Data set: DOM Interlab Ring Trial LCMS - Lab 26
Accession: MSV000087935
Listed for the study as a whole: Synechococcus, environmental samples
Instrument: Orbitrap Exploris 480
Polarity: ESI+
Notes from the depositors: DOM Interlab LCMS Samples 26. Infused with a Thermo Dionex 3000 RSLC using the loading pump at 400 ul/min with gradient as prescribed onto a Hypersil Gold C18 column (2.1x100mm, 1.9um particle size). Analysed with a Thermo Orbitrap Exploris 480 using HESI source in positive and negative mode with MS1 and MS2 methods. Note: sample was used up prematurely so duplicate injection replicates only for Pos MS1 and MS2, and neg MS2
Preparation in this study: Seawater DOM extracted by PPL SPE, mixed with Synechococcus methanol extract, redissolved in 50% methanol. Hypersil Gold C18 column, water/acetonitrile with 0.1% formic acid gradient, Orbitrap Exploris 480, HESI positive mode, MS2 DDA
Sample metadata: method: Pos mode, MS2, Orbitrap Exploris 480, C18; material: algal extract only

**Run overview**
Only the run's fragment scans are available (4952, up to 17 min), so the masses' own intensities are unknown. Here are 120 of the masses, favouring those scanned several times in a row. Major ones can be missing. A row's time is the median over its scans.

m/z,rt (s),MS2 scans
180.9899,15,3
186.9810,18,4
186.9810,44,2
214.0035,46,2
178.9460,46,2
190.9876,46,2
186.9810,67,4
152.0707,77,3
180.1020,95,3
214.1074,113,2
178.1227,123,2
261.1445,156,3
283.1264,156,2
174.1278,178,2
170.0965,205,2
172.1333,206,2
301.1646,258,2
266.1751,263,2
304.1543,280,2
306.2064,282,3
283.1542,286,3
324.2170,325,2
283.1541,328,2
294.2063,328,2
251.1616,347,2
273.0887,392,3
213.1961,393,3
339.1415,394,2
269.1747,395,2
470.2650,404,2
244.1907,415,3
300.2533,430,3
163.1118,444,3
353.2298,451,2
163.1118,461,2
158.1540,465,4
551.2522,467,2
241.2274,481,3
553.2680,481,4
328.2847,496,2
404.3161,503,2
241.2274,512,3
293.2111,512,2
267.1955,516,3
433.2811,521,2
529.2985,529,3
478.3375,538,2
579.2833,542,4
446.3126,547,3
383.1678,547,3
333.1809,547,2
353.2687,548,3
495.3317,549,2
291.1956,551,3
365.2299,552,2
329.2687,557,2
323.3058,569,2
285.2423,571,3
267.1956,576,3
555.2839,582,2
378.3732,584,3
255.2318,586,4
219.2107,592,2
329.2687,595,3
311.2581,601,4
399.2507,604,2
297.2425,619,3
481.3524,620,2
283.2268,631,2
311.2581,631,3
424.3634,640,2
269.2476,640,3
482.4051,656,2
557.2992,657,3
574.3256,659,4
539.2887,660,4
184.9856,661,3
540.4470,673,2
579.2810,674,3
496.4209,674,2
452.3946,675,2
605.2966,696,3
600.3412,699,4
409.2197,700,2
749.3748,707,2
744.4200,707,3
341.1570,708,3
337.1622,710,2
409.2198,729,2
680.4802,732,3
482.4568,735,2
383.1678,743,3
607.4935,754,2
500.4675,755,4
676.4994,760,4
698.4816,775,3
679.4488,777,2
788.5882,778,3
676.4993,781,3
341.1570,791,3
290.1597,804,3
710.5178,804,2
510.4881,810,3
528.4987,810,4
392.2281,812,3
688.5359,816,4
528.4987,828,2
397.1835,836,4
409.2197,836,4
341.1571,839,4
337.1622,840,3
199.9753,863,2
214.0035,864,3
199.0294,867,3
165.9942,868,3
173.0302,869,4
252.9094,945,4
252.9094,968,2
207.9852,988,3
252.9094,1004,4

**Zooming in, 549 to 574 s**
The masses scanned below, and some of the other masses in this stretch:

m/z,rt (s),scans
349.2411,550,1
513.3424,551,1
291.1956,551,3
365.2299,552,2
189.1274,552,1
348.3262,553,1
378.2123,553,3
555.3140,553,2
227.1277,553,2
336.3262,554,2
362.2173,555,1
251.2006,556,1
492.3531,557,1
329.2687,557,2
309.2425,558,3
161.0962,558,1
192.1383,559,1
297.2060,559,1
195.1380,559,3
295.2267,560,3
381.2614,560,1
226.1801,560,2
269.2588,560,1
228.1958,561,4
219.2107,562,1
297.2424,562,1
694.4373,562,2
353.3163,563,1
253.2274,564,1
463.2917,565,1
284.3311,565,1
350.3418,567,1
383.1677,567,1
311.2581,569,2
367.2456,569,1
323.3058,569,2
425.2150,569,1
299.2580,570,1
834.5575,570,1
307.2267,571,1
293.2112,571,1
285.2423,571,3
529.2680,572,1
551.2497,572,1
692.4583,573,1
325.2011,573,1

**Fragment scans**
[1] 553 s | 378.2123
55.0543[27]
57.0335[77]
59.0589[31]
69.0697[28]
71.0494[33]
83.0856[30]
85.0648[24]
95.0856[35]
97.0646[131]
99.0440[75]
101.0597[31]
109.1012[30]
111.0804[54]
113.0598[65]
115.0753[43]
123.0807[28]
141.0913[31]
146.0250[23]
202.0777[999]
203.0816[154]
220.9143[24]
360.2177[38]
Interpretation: Tentative composition C17H32NO8+. Confidence 0.59.
Ranked candidates for C17H28O8 [M+NH4]+: C(OCC(COCC1CO1)(COCC1CO1)COCC1CO1)C1CO1 (0.19) | none of these (0.81)
Peaks: 115.0753 = C6H11O2+ | 113.0598 = C6H9O2+ | 111.0804 = C7H11O+ | 99.0440 = C5H7O2+ | 97.0646 = C6H9O+ | 57.0335 = C3H5O+

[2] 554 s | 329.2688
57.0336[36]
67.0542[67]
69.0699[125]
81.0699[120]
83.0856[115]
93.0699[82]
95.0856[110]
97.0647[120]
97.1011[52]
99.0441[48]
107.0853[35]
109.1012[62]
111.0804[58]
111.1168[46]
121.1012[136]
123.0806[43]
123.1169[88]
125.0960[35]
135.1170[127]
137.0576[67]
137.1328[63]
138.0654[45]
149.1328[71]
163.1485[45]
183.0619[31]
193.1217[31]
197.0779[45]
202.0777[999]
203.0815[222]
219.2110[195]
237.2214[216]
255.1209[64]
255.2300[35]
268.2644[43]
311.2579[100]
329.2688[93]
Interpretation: The ion is C19H37O4+. Confidence 1.00. Likely class: Glycerolipids.
Peaks: 329.2688 = C19H37O4+ (precursor) | 311.2579 = C19H35O3+ (loss of H2O) | 237.2214 = C16H29O+ (loss of C3H8O3) | 219.2110 = C16H27+ | 163.1485 = C12H19+ | 149.1328 = C11H17+ | 137.1328 = C10H17+ | 135.1170 = C10H15+ | 123.1169 = C9H15+ | 123.0806 = C8H11O+ | 121.1012 = C9H13+ | 111.1168 = C8H15+ | 111.0804 = C7H11O+ | 109.1012 = C8H13+ | 99.0441 = C5H7O2+ | 97.1011 = C7H13+ | 97.0647 = C6H9O+ | 95.0856 = C7H11+ | 93.0699 = C7H9+ | 83.0856 = C6H11+ | 81.0699 = C6H9+ | 69.0699 = C5H9+ | 67.0542 = C5H7+

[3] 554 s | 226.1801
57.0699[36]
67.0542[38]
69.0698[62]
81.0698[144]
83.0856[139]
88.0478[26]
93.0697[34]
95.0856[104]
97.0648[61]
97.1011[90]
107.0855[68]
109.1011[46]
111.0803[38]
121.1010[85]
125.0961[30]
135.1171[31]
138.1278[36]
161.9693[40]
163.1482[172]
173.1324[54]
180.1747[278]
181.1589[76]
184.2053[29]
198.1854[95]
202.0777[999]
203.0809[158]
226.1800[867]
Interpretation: The ion is C13H24NO2+.

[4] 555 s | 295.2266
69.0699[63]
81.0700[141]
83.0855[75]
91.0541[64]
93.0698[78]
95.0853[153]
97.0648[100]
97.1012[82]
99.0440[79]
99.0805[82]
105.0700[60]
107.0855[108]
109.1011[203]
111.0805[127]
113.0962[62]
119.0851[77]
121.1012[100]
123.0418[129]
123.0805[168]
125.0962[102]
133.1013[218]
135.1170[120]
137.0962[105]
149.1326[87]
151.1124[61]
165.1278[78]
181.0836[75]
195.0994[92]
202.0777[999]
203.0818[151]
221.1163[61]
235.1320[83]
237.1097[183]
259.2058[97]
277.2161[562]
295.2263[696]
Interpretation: Likely formula C18H30O3 ([M+H]+, ion C18H31O3+). Confidence 0.90.
Peaks: 295.2263 = C18H31O3+ (precursor) | 277.2161 = C18H29O2+ (loss of H2O) | 259.2058 = C18H27O+ (loss of 2 H2O) | 165.1278 = C11H17O+ | 151.1124 = C10H15O+ | 149.1326 = C11H17+ | 137.0962 = C9H13O+ | 135.1170 = C10H15+ | 133.1013 = C10H13+ | 125.0962 = C8H13O+ | 123.0805 = C8H11O+ | 121.1012 = C9H13+ | 119.0851 = C9H11+ | 113.0962 = C7H13O+ | 111.0805 = C7H11O+ | 109.1011 = C8H13+ | 107.0855 = C8H11+ | 105.0700 = C8H9+ | 99.0805 = C6H11O+ | 99.0440 = C5H7O2+ | 97.1012 = C7H13+ | 97.0648 = C6H9O+ | 95.0853 = C7H11+ | 93.0698 = C7H9+ | 91.0541 = C7H7+ | 83.0855 = C6H11+ | 81.0700 = C6H9+ | 69.0699 = C5H9+

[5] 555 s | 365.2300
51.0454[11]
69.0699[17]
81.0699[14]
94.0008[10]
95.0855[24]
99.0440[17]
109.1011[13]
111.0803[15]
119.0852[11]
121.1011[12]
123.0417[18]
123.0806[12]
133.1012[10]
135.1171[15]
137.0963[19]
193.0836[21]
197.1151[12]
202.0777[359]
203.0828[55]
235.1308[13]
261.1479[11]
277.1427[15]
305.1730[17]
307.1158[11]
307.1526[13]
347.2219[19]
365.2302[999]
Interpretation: Tentative composition C19H34NaO5+.

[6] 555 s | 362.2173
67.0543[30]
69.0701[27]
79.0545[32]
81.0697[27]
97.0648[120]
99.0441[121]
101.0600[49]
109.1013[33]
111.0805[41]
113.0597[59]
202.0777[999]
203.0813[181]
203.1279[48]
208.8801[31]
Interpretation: Tentative composition C17H32NO7+. Another ion of the same compound would help confirm this. Much of the strong signal is not assigned to this ion.

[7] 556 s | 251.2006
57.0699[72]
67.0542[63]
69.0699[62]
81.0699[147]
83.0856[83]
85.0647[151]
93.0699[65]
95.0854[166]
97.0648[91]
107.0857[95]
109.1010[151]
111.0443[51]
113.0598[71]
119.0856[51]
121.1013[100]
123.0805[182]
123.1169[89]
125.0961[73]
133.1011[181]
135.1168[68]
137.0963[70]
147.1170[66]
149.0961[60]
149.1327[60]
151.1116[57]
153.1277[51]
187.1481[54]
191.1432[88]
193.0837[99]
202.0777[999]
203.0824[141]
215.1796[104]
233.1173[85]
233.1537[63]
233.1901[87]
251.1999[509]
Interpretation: Likely formula C16H26O2 ([M+H]+, ion C16H27O2+).

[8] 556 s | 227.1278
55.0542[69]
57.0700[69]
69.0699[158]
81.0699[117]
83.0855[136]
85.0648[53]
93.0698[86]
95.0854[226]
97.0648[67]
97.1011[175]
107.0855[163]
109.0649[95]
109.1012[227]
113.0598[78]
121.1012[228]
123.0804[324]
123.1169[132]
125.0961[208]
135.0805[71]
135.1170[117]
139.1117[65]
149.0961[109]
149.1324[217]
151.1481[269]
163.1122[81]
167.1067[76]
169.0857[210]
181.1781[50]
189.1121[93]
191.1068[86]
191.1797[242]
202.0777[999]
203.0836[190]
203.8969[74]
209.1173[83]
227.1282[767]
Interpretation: Likely formula C12H18O4 ([M+H]+, ion C12H19O4+). Confidence 0.94.
Peaks: 227.1282 = C12H19O4+ (precursor) | 209.1173 = C12H17O3+ (loss of H2O) | 191.1068 = C12H15O2+ (loss of 2 H2O) | 189.1121 = C9H17O4+ (loss of C3H2) | 169.0857 = C9H13O3+ (loss of C3H6O) | 167.1067 = C10H15O2+ (loss of C2H4O2) | 163.1122 = C11H15O+ (loss of CH2O2 + H2O) | 149.1324 = C11H17+ (loss of CH2O4) | 149.0961 = C10H13O+ (loss of C2H6O3) | 139.1117 = C9H15O+ (loss of C3H4O3) | 135.1170 = C10H15+ (loss of C2H4O4) | 135.0805 = C9H11O+ (loss of C3H8O3) | 125.0961 = C8H13O+ | 123.1169 = C9H15+ | 123.0804 = C8H11O+ | 121.1012 = C9H13+ | 113.0598 = C6H9O2+ | 109.1012 = C8H13+ | 109.0649 = C7H9O+ | 107.0855 = C8H11+ | 97.1011 = C7H13+ | 97.0648 = C6H9O+ | 95.0854 = C7H11+ | 93.0698 = C7H9+ | 85.0648 = C5H9O+ | 83.0855 = C6H11+ | 81.0699 = C6H9+ | 69.0699 = C5H9+ | 57.0700 = C4H9+ | 55.0542 = C4H7+

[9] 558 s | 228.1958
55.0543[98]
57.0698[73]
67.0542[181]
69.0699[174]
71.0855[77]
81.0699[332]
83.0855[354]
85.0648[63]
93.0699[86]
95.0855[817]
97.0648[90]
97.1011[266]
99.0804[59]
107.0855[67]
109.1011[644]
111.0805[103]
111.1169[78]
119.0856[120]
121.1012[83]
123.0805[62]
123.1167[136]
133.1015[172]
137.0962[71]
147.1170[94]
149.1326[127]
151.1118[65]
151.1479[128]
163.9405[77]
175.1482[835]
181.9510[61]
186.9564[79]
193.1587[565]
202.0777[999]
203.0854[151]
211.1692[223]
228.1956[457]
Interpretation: The ion is C13H26NO2+. Confidence 1.00.
Peaks: 228.1956 = C13H26NO2+ (precursor) | 211.1692 = C13H23O2+ (loss of NH3) | 193.1587 = C13H21O+ (loss of H2O + NH3) | 175.1482 = C13H19+ (loss of 2 H2O + NH3) | 151.1479 = C11H19+ (loss of C2H7NO2) | 151.1118 = C10H15O+ | 149.1326 = C11H17+ | 147.1170 = C11H15+ | 133.1015 = C10H13+ | 123.1167 = C9H15+ | 123.0805 = C8H11O+ | 121.1012 = C9H13+ | 119.0856 = C9H11+ | 111.1169 = C8H15+ | 111.0805 = C7H11O+ | 109.1011 = C8H13+ | 107.0855 = C8H11+ | 99.0804 = C6H11O+ | 97.1011 = C7H13+ | 97.0648 = C6H9O+ | 95.0855 = C7H11+ | 93.0699 = C7H9+ | 85.0648 = C5H9O+ | 83.0855 = C6H11+ | 81.0699 = C6H9+ | 71.0855 = C5H11+ | 69.0699 = C5H9+ | 67.0542 = C5H7+ | 57.0698 = C4H9+ | 55.0543 = C4H7+

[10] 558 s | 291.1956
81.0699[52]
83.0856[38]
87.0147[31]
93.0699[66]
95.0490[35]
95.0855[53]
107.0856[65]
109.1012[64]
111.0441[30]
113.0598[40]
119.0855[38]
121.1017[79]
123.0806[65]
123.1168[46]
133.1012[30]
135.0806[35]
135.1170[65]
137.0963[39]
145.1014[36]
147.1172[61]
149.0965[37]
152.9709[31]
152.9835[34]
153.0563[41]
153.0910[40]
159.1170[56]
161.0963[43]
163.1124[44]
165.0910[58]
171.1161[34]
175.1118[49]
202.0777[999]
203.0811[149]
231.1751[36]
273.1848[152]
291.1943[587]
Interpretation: The ion is C18H27O3+.

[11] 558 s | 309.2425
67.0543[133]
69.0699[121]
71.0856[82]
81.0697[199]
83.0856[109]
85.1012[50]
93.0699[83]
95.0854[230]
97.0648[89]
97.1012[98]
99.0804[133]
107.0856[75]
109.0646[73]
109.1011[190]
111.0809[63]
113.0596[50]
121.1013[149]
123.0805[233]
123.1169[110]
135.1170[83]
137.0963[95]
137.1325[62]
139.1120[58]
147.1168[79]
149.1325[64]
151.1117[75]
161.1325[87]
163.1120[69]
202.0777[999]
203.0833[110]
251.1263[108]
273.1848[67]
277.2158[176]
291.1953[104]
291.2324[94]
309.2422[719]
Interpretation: The ion is C19H33O3+. Confidence 1.00.
Peaks: 309.2422 = C19H33O3+ (precursor) | 291.2324 = C19H31O2+ (loss of H2O) | 277.2158 = C18H29O2+ (loss of CH4O) | 163.1120 = C11H15O+ | 161.1325 = C12H17+ | 151.1117 = C10H15O+ | 149.1325 = C11H17+ | 147.1168 = C11H15+ | 139.1120 = C9H15O+ | 137.1325 = C10H17+ | 137.0963 = C9H13O+ | 135.1170 = C10H15+ | 123.1169 = C9H15+ | 123.0805 = C8H11O+ | 121.1013 = C9H13+ | 113.0596 = C6H9O2+ | 111.0809 = C7H11O+ | 109.1011 = C8H13+ | 109.0646 = C7H9O+ | 107.0856 = C8H11+ | 99.0804 = C6H11O+ | 97.1012 = C7H13+ | 97.0648 = C6H9O+ | 95.0854 = C7H11+ | 93.0699 = C7H9+ | 85.1012 = C6H13+ | 83.0856 = C6H11+ | 81.0697 = C6H9+ | 71.0856 = C5H11+ | 69.0699 = C5H9+ | 67.0543 = C5H7+

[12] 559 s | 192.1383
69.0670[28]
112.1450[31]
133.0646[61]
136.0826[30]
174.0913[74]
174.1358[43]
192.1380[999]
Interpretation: The ion is C12H18NO+. This scan alone may not settle the call.

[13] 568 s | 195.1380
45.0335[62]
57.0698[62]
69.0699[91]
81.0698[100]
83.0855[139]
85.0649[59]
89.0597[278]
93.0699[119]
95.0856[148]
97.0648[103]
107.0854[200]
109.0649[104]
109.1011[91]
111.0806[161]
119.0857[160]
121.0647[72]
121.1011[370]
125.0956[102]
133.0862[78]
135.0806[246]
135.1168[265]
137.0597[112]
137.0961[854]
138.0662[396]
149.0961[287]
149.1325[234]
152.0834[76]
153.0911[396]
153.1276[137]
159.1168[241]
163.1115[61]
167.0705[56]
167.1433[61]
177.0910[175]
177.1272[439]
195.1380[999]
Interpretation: The ion is C12H19O2+. Confidence 1.00.
Peaks: 195.1380 = C12H19O2+ (precursor) | 177.1272 = C12H17O+ (loss of H2O) | 167.1433 = C11H19O+ (loss of CO) | 163.1115 = C11H15O+ (loss of CH4O) | 159.1168 = C12H15+ (loss of 2 H2O) | 153.1276 = C10H17O+ (loss of C2H2O) | 153.0911 = C9H13O2+ (loss of C3H6) | 149.1325 = C11H17+ (loss of CH2O2) | 149.0961 = C10H13O+ (loss of C2H6O) | 137.0961 = C9H13O+ (loss of C3H6O) | 137.0597 = C8H9O2+ (loss of C4H10) | 135.1168 = C10H15+ (loss of C2H4O2) | 135.0806 = C9H11O+ (loss of C3H8O) | 125.0956 = C8H13O+ (loss of C4H6O) | 121.1011 = C9H13+ (loss of C3H6O2) | 121.0647 = C8H9O+ (loss of C4H10O) | 119.0857 = C9H11+ (loss of C3H8O2) | 111.0806 = C7H11O+ (loss of C5H8O) | 109.1011 = C8H13+ (loss of C4H6O2) | 109.0649 = C7H9O+ (loss of C5H10O) | 107.0854 = C8H11+ (loss of C4H8O2) | 97.0648 = C6H9O+ (loss of C6H10O) | 95.0856 = C7H11+ | 93.0699 = C7H9+ | 85.0649 = C5H9O+ | 83.0855 = C6H11+ | 81.0698 = C6H9+ | 69.0699 = C5H9+ | 57.0698 = C4H9+ | 45.0335 = C2H5O+

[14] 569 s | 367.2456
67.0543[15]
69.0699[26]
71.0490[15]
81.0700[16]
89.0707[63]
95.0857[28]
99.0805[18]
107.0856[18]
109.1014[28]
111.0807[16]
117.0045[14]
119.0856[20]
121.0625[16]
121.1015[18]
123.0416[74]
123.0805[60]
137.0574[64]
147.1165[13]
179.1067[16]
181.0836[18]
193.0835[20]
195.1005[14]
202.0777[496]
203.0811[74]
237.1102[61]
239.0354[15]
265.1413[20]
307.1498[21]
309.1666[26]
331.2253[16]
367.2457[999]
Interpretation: The ion is C19H36NaO5+. Another ion of the same compound would help confirm this.

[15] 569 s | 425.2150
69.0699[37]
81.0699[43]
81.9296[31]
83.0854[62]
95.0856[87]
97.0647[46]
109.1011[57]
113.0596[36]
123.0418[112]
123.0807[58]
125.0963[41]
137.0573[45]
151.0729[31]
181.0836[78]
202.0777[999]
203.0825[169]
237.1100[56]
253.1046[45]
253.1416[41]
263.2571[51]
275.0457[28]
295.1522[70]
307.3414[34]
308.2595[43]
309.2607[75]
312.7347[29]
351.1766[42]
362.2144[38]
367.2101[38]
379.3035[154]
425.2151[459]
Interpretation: Tentative composition C20H34NaO8+. The call may need more than this one scan. Confidence 0.65.
Peaks: 425.2151 = C20H34NaO8+ (precursor) | 295.1522 = C14H24NaO5+ | 253.1416 = C12H22NaO4+ | 253.1046 = C11H18NaO5+ | 237.1100 = C11H18NaO4+ | 181.0836 = C8H14NaO3+ | 137.0573 = C6H10NaO2+ | 125.0963 = C8H13O+ | 123.0807 = C8H11O+ | 123.0418 = C5H8NaO2+ | 109.1011 = C8H13+ | 97.0647 = C6H9O+ | 95.0856 = C7H11+ | 83.0854 = C6H11+ | 81.0699 = C6H9+

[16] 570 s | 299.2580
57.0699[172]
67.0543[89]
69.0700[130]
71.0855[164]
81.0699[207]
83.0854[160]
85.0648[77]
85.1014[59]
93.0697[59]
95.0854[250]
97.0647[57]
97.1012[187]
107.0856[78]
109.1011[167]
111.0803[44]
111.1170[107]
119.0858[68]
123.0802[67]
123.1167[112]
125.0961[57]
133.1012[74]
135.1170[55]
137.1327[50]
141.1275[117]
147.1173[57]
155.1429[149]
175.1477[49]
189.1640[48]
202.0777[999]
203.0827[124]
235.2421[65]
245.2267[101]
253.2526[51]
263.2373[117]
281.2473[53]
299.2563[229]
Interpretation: Likely formula C18H34O3 ([M+H]+, ion C18H35O3+). Confidence 0.84.
Peaks: 299.2563 = C18H35O3+ (precursor) | 281.2473 = C18H33O2+ (loss of H2O) | 263.2373 = C18H31O+ (loss of 2 H2O) | 253.2526 = C17H33O+ (loss of CH2O2) | 245.2267 = C18H29+ (loss of 3 H2O) | 235.2421 = C17H31+ (loss of CH2O2 + H2O) | 155.1429 = C10H19O+ | 147.1173 = C11H15+ | 141.1275 = C9H17O+ | 137.1327 = C10H17+ | 135.1170 = C10H15+ | 133.1012 = C10H13+ | 125.0961 = C8H13O+ | 123.1167 = C9H15+ | 123.0802 = C8H11O+ | 119.0858 = C9H11+ | 111.1170 = C8H15+ | 111.0803 = C7H11O+ | 109.1011 = C8H13+ | 107.0856 = C8H11+ | 97.1012 = C7H13+ | 97.0647 = C6H9O+ | 95.0854 = C7H11+ | 93.0697 = C7H9+ | 85.1014 = C6H13+ | 85.0648 = C5H9O+ | 83.0854 = C6H11+ | 81.0699 = C6H9+ | 71.0855 = C5H11+ | 69.0700 = C5H9+ | 67.0543 = C5H7+ | 57.0699 = C4H9+

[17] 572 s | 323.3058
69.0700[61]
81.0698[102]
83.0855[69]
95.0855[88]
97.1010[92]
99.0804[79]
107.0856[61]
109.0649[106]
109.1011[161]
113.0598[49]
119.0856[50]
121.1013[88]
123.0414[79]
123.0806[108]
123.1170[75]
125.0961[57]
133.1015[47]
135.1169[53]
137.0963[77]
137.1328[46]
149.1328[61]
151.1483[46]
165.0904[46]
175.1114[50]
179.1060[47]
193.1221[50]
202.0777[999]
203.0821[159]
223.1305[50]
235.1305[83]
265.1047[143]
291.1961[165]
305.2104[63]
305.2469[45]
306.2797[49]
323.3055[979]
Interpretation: Fragments with one fitting formula: 149.1328 C11H17+, 137.0963 C9H13O+, 135.1169 C10H15+, 125.0961 C8H13O+, 123.1170 C9H15+, 123.0806 C8H11O+, 121.1013 C9H13+, 119.0856 C9H11+, 109.1011 C8H13+, 109.0649 C7H9O+, 107.0856 C8H11+, 99.0804 C6H11O+, 97.1010 C7H13+, 95.0855 C7H11+, 83.0855 C6H11+, 81.0698 C6H9+, 69.0700 C5H9+.

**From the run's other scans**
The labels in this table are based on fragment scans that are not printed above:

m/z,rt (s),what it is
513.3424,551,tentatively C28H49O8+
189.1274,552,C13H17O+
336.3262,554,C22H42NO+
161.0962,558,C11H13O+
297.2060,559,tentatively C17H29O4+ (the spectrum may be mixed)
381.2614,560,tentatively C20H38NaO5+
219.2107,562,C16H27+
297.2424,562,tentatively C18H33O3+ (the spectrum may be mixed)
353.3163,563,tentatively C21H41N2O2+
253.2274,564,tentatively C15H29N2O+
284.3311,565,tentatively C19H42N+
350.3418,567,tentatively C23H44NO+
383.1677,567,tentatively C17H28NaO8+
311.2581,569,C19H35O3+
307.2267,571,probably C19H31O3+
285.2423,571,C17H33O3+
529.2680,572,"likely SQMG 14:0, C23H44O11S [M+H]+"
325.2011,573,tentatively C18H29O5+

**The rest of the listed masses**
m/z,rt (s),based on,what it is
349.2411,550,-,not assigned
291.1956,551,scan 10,probably C18H27O3+
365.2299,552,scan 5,tentatively C19H34NaO5+
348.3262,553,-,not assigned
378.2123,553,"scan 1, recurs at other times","tentatively C17H32NO8+ (perhaps background, or a peak's tail)"
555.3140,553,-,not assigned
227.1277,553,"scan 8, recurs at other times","probably C12H18O4 [M+H]+ (perhaps background, or a peak's tail)"
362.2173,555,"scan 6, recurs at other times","tentatively C17H32NO7+ (the spectrum may be mixed) (perhaps background, or a peak's tail)"
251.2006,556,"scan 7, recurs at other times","probably C16H26O2 [M+H]+ (perhaps background, or a peak's tail)"
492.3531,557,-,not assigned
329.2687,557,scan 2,C19H37O4+
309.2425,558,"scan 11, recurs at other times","C19H33O3+ (perhaps background, or a peak's tail)"
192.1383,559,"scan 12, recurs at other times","probably C12H18NO+ (perhaps background, or a peak's tail)"
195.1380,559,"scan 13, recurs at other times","C12H19O2+ (perhaps background, or a peak's tail)"
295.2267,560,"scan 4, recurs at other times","probably C18H30O3 [M+H]+ (perhaps background, or a peak's tail)"
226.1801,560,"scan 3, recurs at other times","probably C13H24NO2+ (perhaps background, or a peak's tail)"
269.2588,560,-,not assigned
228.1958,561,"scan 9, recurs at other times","C13H26NO2+ (perhaps background, or a peak's tail)"
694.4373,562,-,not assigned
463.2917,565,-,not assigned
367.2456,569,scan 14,probably C19H36NaO5+
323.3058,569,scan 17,not assigned
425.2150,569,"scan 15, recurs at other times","tentatively C20H34NaO8+ (perhaps background, or a peak's tail)"
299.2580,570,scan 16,probably C18H34O3 [M+H]+
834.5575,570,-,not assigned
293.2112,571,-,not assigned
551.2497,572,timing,probably [M+Na]+ of the molecule that gives 529.2680 (likely SQMG 14:0)
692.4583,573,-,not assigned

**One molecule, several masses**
- At 572 s, 2 masses probably come from one molecule, likely SQMG 14:0 (C23H44O11S): 529.2680 [M+H]+ and 551.2497 [M+Na]+.